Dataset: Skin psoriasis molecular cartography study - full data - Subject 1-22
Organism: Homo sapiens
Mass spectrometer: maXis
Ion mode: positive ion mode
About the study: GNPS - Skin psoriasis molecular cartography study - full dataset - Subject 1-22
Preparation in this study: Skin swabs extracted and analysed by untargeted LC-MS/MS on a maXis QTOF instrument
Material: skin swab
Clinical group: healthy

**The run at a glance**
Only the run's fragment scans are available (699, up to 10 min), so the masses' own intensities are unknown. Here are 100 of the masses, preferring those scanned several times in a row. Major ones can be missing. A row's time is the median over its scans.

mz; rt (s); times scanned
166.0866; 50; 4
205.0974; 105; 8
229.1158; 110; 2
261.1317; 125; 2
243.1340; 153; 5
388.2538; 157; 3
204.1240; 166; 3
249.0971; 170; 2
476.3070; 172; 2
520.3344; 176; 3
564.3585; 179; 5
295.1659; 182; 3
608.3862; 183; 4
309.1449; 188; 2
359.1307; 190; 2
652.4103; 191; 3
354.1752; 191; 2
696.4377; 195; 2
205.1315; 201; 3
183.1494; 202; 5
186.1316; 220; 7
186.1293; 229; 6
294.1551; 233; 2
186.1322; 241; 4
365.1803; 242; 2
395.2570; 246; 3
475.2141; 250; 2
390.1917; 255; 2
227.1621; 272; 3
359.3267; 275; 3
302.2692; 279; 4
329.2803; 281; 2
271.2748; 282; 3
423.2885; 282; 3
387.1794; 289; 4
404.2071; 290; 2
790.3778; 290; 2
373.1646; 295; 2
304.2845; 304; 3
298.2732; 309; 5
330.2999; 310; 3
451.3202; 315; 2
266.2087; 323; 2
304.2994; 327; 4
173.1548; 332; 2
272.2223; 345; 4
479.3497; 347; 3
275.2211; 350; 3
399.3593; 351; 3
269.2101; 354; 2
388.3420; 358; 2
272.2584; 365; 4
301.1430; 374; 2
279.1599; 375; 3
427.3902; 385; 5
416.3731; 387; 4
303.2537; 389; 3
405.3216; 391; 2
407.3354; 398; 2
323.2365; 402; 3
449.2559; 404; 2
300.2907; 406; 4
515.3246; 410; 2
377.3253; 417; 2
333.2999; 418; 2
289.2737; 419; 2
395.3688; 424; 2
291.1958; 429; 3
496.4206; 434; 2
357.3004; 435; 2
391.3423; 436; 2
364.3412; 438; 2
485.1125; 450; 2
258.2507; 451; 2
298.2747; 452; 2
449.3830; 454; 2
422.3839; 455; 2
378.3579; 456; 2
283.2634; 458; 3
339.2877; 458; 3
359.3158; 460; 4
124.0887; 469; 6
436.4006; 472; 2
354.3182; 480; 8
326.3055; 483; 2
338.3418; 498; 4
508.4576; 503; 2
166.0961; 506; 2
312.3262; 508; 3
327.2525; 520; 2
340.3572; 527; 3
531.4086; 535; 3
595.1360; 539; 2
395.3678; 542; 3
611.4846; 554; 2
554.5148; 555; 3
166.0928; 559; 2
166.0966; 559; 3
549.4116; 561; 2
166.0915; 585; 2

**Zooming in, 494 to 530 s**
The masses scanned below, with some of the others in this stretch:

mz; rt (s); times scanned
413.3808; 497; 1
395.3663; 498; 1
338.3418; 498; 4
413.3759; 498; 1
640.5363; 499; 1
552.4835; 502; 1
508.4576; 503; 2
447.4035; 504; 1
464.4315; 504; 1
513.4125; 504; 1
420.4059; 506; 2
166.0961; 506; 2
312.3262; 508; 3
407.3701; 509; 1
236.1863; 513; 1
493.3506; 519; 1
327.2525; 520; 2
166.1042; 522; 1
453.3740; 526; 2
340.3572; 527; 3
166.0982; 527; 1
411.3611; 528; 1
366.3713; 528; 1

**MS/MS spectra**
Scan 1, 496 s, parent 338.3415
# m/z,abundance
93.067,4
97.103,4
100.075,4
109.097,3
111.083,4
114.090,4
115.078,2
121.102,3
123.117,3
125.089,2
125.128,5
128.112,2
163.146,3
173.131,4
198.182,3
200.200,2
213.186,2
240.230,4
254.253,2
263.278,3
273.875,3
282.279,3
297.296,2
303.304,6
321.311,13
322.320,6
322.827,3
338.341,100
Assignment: Composition C22H44NO+; not identified further.

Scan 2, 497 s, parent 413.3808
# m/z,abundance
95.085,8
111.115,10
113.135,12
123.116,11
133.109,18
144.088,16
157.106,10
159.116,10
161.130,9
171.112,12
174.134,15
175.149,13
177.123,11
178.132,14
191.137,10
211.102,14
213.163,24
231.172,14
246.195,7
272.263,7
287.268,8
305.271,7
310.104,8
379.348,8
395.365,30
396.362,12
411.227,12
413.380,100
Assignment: Composition C29H49O+; not identified further. A better scan would help confirm this.

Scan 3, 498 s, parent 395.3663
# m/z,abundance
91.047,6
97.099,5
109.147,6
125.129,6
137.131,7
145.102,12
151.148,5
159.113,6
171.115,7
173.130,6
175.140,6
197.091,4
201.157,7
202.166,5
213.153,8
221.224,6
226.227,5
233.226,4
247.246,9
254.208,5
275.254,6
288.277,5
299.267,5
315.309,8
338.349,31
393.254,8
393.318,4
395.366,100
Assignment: Best ion formula, uncertain: C29H47+. A better scan would help confirm this.

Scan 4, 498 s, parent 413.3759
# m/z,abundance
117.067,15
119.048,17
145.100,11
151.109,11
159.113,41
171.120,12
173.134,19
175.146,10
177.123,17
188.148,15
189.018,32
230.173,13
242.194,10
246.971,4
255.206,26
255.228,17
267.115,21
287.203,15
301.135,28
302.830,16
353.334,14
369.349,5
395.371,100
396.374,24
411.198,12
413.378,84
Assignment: Composition C29H49O+; not identified further. A better scan would help confirm this. Some main peaks are unassigned, so the spectrum may be mixed.

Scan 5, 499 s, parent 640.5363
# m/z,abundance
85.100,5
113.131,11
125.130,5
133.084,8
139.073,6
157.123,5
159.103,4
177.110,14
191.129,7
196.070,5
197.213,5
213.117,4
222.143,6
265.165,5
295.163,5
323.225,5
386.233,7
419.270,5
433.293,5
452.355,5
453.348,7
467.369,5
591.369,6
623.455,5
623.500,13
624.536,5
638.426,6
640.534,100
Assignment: Best ion formula, uncertain: C34H74NO9+.

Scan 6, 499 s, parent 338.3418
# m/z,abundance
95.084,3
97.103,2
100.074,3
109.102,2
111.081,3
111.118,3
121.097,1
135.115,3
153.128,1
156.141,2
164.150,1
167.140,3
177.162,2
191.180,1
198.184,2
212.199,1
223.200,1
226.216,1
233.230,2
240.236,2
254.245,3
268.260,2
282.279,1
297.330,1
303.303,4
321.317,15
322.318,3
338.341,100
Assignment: Best ion formula, uncertain: C22H44NO+. A better scan would help confirm this.

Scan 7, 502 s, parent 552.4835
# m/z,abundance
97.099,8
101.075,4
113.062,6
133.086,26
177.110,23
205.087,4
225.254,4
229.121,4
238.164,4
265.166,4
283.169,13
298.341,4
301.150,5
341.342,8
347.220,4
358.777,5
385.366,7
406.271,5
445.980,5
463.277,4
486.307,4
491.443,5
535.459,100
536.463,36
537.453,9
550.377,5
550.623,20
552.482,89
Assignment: Best ion formula, uncertain: C30H66NO7+. A better scan would help confirm this.
Peaks: 238.164: C10H24NO5+; 265.166: C12H25O6+; 535.459: C30H63O7+ loss of NH3; 552.482: C30H66NO7+ (precursor)
Possible structures for C30H62O7 [M+NH4]+ (probability): CCCCCCCCCCCCCCCCCCOCCOCCOCCOCCOCCOCCO (27%); other (73%)

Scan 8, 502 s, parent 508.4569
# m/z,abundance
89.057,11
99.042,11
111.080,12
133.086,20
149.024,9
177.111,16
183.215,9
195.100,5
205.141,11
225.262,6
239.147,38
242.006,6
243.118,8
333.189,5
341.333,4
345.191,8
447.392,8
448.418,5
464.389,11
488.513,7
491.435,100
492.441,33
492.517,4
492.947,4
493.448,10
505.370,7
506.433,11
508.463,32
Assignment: Composition C28H62NO6+; not identified further. A better scan would help confirm this.

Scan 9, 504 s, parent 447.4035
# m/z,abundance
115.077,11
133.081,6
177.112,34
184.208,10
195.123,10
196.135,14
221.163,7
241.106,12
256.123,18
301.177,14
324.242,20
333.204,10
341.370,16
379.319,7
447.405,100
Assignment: Composition C26H55O5+; not identified further. A better scan would help confirm this.

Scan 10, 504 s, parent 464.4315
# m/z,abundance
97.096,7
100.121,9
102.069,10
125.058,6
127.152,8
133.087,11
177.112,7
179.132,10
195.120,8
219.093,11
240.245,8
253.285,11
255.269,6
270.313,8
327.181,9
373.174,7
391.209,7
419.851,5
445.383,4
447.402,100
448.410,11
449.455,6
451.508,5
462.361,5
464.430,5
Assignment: Best ion formula, uncertain: C26H58NO5+.
Peaks: 255.269: C17H35O+; 447.402: C26H55O5+ loss of NH3; 464.430: C26H58NO5+ (precursor)
Possible structures for C26H54O5 [M+NH4]+ (probability): 2-[2-[2-(2-octadecoxyethoxy)ethoxy]ethoxy]ethanol, CCCCCCCCCCCCCCCCCCOCCOCCOCCOCCO (49%); other (51%)

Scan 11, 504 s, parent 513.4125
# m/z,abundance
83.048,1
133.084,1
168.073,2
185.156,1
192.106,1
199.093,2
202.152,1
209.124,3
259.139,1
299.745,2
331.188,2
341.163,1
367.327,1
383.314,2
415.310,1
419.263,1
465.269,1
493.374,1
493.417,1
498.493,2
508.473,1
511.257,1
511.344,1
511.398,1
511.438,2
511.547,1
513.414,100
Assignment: Composition C28H58NaO6+; not identified further. Another ion of the same compound would help confirm this.

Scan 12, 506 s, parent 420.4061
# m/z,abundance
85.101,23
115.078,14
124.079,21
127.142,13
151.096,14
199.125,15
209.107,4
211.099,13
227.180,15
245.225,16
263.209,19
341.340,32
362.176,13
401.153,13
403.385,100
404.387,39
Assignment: Best ion formula, uncertain: C24H54NO4+. A better scan would help confirm this.

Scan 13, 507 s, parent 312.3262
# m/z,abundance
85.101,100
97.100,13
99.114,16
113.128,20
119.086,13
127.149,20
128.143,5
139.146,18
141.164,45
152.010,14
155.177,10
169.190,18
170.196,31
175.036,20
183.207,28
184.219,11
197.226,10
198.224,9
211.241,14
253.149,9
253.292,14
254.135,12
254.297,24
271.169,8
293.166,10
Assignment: Best ion formula, uncertain: C20H42NO+. A better scan would help confirm this.
Peaks: 85.101: C6H13+; 127.149: C9H19+; 128.143: C8H18N+; 141.164: C10H21+; 197.226: C14H29+; 211.241: C15H31+

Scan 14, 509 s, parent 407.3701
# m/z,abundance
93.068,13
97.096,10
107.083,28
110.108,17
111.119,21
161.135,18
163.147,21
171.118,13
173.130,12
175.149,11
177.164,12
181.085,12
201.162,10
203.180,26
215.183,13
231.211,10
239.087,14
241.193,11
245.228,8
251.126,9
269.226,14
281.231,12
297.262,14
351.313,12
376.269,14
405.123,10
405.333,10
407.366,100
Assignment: Best ion formula, uncertain: C30H47+. A better scan would help confirm this.

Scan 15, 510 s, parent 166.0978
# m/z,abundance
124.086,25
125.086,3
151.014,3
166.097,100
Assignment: Best ion formula, uncertain: C8H12N3O+.
Peaks: 124.086: C6H10N3+ loss of C2H2O; 166.097: C8H12N3O+ (precursor)

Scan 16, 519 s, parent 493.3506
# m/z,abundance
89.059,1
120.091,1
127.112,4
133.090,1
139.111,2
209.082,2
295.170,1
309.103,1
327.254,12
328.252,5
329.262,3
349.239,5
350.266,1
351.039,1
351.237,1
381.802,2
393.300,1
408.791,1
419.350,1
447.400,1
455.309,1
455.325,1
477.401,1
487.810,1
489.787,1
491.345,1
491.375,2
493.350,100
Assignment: Best ion formula, uncertain: C27H50NaO6+.

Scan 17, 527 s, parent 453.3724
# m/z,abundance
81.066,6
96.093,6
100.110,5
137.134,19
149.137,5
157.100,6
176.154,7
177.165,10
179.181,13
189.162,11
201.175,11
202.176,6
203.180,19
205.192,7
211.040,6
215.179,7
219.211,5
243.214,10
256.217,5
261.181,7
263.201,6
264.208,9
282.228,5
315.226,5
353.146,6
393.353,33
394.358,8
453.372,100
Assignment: Best ion formula, uncertain: C31H49O2+.

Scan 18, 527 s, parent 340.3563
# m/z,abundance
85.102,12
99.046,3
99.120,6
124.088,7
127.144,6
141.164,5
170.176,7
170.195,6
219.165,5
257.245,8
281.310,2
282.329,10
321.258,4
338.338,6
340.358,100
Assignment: Best ion formula, uncertain: C22H46NO+.

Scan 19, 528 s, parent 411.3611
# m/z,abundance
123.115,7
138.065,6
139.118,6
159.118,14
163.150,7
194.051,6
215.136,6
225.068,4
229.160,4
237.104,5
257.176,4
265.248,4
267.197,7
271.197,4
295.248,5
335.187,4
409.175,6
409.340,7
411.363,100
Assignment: Best ion formula, uncertain: C29H47O+. A better scan would help confirm this.

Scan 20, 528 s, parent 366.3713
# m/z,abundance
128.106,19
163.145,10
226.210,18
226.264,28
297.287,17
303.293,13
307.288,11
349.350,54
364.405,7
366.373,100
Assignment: Best ion formula, uncertain: C24H48NO+.

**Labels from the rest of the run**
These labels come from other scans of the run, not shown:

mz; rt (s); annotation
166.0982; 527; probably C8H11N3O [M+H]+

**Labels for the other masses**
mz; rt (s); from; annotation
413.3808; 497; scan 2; probably C29H49O+
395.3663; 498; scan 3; tentatively C29H47+
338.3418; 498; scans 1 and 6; probably C22H44NO+
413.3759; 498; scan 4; probably C29H49O+ (the spectrum may be mixed)
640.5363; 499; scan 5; tentatively C34H74NO9+
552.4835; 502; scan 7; tentatively C30H66NO7+
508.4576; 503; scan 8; probably C28H62NO6+
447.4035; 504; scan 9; probably C26H55O5+
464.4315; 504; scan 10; tentatively C26H58NO5+
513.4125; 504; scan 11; probably C28H58NaO6+
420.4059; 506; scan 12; tentatively C24H54NO4+
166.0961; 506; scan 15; tentatively C8H12N3O+
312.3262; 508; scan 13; tentatively C20H42NO+
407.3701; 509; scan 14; tentatively C30H47+
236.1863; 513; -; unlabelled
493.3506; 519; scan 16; tentatively C27H50NaO6+
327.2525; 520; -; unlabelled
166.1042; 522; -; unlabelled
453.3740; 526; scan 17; tentatively C31H49O2+
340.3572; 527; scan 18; tentatively C22H46NO+
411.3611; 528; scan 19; tentatively C29H47O+
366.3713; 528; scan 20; tentatively C24H48NO+